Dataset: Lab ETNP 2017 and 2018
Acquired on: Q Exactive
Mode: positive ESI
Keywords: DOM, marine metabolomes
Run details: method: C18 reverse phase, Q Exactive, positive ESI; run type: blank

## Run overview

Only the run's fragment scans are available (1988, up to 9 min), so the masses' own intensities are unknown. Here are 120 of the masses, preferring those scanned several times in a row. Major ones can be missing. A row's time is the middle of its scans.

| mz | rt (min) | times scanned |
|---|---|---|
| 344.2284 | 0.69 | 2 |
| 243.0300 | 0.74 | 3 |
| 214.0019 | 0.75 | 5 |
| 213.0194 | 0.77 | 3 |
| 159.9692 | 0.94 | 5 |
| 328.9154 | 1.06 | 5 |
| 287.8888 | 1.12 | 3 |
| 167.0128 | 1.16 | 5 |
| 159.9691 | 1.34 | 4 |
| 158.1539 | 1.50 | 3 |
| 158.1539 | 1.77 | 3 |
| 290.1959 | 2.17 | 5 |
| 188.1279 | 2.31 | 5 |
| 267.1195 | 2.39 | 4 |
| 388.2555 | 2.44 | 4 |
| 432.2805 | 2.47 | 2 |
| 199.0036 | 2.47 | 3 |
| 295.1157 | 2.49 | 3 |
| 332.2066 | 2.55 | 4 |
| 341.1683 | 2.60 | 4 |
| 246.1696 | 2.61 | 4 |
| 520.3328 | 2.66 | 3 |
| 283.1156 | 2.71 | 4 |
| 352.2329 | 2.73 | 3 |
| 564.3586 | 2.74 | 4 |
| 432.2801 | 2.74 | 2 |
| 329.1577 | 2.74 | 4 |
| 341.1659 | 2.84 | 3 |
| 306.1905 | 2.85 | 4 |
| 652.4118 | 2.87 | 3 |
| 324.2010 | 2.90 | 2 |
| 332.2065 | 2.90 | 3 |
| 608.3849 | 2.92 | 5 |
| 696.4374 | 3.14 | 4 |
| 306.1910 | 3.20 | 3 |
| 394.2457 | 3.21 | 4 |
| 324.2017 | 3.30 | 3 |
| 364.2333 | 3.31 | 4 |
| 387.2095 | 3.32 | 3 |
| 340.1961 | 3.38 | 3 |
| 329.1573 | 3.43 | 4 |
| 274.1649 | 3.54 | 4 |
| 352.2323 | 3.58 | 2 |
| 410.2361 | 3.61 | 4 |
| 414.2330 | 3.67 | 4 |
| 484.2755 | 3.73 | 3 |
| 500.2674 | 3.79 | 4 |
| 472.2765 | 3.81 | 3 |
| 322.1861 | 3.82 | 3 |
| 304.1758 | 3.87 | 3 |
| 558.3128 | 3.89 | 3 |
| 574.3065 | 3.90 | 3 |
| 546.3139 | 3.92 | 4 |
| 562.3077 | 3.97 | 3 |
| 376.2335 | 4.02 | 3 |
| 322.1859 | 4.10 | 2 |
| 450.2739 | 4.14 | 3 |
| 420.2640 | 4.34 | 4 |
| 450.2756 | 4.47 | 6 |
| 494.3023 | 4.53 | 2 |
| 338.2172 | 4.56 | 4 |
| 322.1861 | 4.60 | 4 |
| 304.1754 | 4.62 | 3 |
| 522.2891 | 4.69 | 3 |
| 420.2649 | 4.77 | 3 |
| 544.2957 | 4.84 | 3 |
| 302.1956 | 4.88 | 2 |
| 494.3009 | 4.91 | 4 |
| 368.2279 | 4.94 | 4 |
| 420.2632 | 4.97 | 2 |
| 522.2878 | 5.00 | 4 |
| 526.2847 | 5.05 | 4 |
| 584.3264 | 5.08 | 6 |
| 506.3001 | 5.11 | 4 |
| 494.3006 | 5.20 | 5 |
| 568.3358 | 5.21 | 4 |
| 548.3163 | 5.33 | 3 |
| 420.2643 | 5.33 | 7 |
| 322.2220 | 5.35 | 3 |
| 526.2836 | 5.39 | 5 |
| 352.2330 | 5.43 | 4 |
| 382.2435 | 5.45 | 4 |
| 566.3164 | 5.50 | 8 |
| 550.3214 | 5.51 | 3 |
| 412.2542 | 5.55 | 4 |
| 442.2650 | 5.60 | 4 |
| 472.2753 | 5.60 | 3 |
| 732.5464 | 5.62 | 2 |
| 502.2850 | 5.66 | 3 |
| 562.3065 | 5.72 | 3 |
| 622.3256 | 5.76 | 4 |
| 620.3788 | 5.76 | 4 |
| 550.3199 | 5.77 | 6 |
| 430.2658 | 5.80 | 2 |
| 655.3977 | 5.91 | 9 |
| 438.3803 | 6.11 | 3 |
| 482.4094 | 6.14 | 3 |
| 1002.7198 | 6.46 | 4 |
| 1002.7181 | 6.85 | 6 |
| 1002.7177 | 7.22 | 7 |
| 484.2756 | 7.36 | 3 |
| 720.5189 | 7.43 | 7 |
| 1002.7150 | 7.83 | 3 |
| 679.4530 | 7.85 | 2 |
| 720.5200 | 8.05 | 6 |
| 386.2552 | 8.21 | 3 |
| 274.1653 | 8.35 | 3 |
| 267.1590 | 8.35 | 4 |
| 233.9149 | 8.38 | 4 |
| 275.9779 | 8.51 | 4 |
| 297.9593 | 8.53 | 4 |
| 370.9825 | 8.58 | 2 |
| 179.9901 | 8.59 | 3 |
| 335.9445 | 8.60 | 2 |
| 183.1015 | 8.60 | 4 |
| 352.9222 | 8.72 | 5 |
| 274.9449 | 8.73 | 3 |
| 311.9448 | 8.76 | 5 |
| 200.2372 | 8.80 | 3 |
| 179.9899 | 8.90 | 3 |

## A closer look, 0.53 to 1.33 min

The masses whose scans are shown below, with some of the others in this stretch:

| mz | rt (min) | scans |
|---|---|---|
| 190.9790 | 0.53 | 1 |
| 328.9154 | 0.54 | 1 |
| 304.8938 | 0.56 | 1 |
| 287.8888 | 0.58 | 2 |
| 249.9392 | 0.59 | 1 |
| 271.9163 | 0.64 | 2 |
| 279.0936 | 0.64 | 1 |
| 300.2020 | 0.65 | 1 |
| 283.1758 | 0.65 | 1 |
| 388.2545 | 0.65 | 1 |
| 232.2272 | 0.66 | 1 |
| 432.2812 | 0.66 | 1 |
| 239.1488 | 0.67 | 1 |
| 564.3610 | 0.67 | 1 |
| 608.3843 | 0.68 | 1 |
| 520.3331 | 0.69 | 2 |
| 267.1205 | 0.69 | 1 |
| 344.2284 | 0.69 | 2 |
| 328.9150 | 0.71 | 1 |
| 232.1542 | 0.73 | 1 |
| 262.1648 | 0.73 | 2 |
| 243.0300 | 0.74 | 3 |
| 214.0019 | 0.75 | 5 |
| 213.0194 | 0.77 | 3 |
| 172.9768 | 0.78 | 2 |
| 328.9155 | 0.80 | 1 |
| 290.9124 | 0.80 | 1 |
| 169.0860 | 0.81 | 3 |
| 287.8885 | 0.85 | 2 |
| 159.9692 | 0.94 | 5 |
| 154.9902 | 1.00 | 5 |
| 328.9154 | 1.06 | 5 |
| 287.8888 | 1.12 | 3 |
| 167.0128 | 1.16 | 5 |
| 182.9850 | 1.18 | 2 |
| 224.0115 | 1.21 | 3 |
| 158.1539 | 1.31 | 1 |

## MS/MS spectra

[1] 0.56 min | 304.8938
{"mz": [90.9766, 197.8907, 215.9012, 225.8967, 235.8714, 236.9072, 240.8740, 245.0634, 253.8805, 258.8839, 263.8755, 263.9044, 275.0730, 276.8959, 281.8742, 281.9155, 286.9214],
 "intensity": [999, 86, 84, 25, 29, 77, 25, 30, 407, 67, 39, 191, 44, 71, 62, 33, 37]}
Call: Likely inorganic or metal-containing ion.

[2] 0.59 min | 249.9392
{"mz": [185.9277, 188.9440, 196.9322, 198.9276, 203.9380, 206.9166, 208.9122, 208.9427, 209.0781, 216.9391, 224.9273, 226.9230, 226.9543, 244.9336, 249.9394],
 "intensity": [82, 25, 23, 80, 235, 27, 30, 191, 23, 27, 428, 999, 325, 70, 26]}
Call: Likely inorganic or metal-containing ion.

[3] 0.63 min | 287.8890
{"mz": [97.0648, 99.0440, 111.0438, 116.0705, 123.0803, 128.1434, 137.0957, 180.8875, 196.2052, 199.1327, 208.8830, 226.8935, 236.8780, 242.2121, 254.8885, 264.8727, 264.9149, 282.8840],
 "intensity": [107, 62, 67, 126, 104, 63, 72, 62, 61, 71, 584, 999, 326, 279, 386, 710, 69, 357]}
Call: Likely inorganic or metal-containing ion.

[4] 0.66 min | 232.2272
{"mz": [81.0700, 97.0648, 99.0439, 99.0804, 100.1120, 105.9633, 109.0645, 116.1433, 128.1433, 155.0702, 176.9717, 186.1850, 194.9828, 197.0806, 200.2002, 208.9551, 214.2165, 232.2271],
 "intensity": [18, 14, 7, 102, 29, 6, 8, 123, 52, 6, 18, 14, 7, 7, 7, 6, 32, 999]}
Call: Ion formula C13H30NO2+; adduct and structure open.
Fragment ions: 232.2271 = C13H30NO2+ (precursor) | 214.2165 = C13H28NO+ | 200.2002 = C12H26NO+ | 186.1850 = C11H24NO+ | 128.1433 = C8H18N+ | 116.1433 = C7H18N+ | 100.1120 = C6H14N+ | 99.0804 = C6H11O+ | 97.0648 = C6H9O+ | 81.0700 = C6H9+

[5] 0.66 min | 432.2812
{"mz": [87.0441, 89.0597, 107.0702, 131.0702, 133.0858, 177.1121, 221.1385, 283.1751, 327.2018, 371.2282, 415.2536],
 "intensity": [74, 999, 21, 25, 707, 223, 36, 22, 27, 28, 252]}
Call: Likely Nonaethylene glycol, OCCOCCOCCOCCOCCOCCOCCOCCOCCO (C18H38O10, [M+NH4]+). Likely class: Organooxygen compounds.
Structure candidates for C18H38O10 [M+NH4]+, most likely first: 88% Nonaethylene glycol, OCCOCCOCCOCCOCCOCCOCCOCCOCCO | 12% other
Fragment ions: 415.2536 = C18H39O10+ | 177.1121 = C8H17O4+ from *CCOCCOCCOCCO | 133.0858 = C6H13O3+ from *CCOCCOCCO | 89.0597 = C4H9O2+ from *CCOCCO | 87.0441 = C4H7O2+

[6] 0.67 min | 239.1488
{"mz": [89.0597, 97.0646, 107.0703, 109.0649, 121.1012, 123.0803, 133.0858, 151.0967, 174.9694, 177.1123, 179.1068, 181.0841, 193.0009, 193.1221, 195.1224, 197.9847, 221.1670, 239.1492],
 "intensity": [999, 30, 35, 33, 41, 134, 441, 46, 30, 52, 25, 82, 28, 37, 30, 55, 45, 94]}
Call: Likely pentaethylene glycol, OCCOCCOCCOCCOCCO or a close isomer (C10H22O6, [M+H]+). Likely class: Organooxygen compounds.
Structure candidates for C10H22O6 [M+H]+, most likely first: 43% pentaethylene glycol, OCCOCCOCCOCCOCCO | 57% other
Fragment ions: 239.1492 = C10H23O6+ (precursor) | 177.1123 = C8H17O4+ | 151.0967 = C6H15O4+ | 133.0858 = C6H13O3+ | 89.0597 = C4H9O2+

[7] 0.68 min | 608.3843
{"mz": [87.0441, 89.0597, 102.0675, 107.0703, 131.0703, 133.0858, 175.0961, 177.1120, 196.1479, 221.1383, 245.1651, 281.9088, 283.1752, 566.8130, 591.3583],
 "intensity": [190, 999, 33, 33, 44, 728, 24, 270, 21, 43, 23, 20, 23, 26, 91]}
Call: Formula C26H54O14, ion [M+NH4]+. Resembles HO-PEG13-OH (OCCOCCOCCOCCOCCOCCOCCOCCOCCOCCOCCOCCOCCO) but not peak for peak; possibly an isomer.
Fragment ions: 221.1383 = C10H21O5+ | 177.1120 = C8H17O4+ | 133.0858 = C6H13O3+ | 89.0597 = C4H9O2+ | 87.0441 = C4H7O2+

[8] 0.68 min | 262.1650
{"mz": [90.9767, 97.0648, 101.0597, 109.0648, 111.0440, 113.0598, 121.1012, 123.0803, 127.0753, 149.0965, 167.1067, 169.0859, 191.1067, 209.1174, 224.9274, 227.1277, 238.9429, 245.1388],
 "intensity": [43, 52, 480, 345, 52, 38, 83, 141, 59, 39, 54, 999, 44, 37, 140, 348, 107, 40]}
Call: Likely formula C12H20O5 ([M+NH4]+, ion C12H24NO5+).
Fragment ions: 245.1388 = C12H21O5+ | 227.1277 = C12H19O4+ | 191.1067 = C12H15O2+ | 167.1067 = C10H15O2+ | 111.0440 = C6H7O2+ | 109.0648 = C7H9O+ | 101.0597 = C5H9O2+ | 97.0648 = C6H9O+

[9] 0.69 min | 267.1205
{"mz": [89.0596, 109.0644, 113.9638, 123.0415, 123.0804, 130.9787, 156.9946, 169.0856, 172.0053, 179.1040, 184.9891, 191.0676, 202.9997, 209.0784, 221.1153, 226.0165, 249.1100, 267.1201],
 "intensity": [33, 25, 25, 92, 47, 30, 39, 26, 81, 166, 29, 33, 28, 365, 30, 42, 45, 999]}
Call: Likely formula C12H20O5 ([M+Na]+, ion C12H20NaO5+).
Fragment ions: 267.1201 = C12H20NaO5+ (precursor) | 249.1100 = C12H18NaO4+ | 221.1153 = C11H18NaO3+ | 209.0784 = C9H14NaO4+ | 191.0676 = C9H12NaO3+ | 179.1040 = C9H16NaO2+ | 123.0415 = C5H8NaO2+ | 109.0644 = C7H9O+ | 89.0596 = C4H9O2+

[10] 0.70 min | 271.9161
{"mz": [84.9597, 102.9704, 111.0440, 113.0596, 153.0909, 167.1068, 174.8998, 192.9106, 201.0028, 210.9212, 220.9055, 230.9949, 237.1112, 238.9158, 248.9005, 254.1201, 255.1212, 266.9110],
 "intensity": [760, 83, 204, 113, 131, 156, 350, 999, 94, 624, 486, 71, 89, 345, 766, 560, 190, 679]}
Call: Likely inorganic or metal-containing ion.

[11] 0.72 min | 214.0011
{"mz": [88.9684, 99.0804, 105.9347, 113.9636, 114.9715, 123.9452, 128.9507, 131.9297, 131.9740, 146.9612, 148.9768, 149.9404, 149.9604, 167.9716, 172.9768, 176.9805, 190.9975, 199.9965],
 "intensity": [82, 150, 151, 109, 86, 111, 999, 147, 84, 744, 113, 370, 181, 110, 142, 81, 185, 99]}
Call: Likely inorganic or metal-containing ion.

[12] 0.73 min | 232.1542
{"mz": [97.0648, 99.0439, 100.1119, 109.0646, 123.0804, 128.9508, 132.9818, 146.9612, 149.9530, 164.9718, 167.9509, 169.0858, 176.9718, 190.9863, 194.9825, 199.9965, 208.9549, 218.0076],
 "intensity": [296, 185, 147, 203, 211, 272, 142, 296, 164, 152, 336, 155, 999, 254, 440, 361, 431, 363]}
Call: Ion formula probably C11H22NO4+. Much of the strong signal is not assigned to this ion.

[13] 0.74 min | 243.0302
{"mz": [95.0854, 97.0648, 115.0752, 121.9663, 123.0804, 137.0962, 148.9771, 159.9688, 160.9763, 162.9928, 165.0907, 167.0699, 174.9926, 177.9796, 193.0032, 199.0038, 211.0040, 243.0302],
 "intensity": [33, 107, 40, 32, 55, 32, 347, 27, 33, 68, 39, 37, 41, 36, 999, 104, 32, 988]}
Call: Likely metal adduct ion.

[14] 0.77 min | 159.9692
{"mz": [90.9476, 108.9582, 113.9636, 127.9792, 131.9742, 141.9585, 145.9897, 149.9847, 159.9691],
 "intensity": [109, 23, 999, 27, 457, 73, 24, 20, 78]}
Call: Likely inorganic or metal-containing ion.

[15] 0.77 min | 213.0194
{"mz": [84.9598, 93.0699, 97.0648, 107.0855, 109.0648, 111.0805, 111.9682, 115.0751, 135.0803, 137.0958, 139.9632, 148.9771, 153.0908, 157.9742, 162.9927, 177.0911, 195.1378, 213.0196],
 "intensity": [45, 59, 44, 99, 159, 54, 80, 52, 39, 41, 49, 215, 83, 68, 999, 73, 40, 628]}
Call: No formula scored well. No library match.

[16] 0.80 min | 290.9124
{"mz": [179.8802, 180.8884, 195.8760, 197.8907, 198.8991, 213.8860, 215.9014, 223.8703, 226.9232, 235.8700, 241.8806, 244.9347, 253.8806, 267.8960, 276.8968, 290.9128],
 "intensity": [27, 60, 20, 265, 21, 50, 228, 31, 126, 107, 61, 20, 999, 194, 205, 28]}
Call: Likely inorganic or metal-containing ion.

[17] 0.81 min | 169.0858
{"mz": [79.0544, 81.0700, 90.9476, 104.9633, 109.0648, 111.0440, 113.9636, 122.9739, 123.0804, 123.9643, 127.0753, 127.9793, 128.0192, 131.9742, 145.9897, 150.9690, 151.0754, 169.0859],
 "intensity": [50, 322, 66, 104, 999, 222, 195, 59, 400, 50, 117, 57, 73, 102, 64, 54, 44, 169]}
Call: Likely formula C9H12O3 ([M+H]+, ion C9H13O3+).
Structure candidates for C9H12O3 [M+H]+, most likely first: 7% 3-methyl-2-(3-oxobutyl)-2H-furan-5-one, CC(=O)CCC1OC(=O)C=C1C | 7% 3,5-dimethyl-5-(2-oxopropyl)furan-2-one, CC(=O)CC1(C)C=C(C)C(=O)O1 | 5% CC(=O)CCC1=C(C)COC1=O (in silico) | 81% other
Fragment ions: 151.0754 = C9H11O2+ | 111.0440 = C6H7O2+ | 109.0648 = C7H9O+ | 81.0700 = C6H9+ | 79.0544 = C6H7+

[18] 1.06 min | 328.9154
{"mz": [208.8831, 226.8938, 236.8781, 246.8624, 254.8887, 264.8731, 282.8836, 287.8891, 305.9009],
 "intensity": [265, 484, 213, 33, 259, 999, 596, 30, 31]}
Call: Likely inorganic or metal-containing ion.

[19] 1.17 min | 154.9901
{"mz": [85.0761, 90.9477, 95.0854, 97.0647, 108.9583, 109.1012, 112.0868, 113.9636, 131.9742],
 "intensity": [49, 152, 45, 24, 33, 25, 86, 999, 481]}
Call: Likely iron adduct ion: FeC4H7N2O+.

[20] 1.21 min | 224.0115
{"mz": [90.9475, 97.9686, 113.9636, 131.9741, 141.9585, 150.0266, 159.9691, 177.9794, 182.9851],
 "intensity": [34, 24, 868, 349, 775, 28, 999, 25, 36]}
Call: Likely inorganic or metal-containing ion.

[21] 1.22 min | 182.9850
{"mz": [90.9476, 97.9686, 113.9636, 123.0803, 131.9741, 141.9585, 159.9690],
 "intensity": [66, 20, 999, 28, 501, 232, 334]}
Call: Likely inorganic or metal-containing ion.

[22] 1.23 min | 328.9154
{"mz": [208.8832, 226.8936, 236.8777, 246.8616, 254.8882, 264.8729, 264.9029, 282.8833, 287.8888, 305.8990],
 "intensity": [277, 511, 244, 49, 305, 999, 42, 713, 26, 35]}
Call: Likely inorganic or metal-containing ion.

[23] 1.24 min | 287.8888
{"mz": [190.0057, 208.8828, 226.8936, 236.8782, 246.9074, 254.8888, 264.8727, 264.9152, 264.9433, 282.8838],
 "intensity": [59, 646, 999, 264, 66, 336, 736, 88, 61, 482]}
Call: Likely inorganic or metal-containing ion.

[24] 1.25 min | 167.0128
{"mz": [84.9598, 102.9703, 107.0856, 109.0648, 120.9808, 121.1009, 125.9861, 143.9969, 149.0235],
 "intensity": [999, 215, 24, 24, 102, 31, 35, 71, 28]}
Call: Likely inorganic or metal-containing ion.

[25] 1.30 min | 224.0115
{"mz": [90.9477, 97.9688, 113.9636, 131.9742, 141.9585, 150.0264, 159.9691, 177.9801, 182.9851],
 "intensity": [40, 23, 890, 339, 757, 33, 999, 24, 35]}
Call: Likely inorganic or metal-containing ion.

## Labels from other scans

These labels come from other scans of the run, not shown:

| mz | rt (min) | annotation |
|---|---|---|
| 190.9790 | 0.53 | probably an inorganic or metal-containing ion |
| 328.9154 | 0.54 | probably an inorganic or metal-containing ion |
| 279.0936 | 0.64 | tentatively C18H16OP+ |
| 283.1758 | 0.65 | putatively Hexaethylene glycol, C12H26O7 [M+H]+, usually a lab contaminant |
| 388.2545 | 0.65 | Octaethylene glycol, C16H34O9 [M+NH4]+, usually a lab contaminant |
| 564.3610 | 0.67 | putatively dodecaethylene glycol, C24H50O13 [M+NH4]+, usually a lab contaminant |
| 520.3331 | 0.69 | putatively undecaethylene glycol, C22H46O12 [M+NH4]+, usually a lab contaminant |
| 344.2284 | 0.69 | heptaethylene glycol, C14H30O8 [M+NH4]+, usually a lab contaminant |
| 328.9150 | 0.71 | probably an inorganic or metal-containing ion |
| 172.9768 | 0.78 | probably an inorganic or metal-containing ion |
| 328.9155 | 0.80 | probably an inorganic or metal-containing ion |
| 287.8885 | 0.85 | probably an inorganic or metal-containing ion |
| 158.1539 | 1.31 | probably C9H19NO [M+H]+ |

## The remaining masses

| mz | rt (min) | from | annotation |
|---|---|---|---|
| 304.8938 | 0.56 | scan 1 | probably an inorganic or metal-containing ion |
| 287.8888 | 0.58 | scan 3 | probably an inorganic or metal-containing ion |
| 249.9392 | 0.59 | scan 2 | probably an inorganic or metal-containing ion |
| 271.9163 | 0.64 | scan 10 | probably an inorganic or metal-containing ion |
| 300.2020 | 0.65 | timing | probably [M+NH4]+ of the molecule that gives 283.1758 (putatively Hexaethylene glycol), usually a lab contaminant |
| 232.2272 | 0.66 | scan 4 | C13H30NO2+ |
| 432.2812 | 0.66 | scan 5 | likely Nonaethylene glycol, C18H38O10 [M+NH4]+, usually a lab contaminant |
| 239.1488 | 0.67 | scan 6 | likely pentaethylene glycol or an isomer, C10H22O6 [M+H]+, usually a lab contaminant |
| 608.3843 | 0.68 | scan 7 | tentatively HO-PEG13-OH or an isomer, C26H54O14 [M+NH4]+, usually a lab contaminant |
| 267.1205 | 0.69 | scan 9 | probably C12H20O5 [M+Na]+ |
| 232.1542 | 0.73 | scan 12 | tentatively C11H22NO4+ (the spectrum may be mixed) |
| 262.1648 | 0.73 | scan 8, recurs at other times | probably C12H20O5 [M+NH4]+ (perhaps background, or a peak's tail) |
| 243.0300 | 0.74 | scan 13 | probably a metal adduct ion |
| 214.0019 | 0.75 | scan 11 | probably an inorganic or metal-containing ion |
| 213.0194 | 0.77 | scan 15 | no label |
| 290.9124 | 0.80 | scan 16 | probably an inorganic or metal-containing ion |
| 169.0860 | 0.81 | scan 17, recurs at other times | probably C9H12O3 [M+H]+ (perhaps background, or a peak's tail) |
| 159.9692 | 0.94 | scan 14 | probably an inorganic or metal-containing ion |
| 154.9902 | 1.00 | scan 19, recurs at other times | probably an iron adduct ion (perhaps background, or a peak's tail) |
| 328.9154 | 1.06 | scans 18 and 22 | probably an inorganic or metal-containing ion |
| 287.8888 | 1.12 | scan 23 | probably an inorganic or metal-containing ion |
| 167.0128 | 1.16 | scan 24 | probably an inorganic or metal-containing ion |
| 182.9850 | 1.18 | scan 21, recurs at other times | probably an inorganic or metal-containing ion (perhaps background, or a peak's tail) |
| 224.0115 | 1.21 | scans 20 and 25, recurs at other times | probably an inorganic or metal-containing ion (perhaps background, or a peak's tail) |

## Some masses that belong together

- At 0.65 min, 2 masses probably come from one molecule, putatively Hexaethylene glycol (C12H26O7), usually a lab contaminant: 283.1758 [M+H]+ and 300.2020 [M+NH4]+.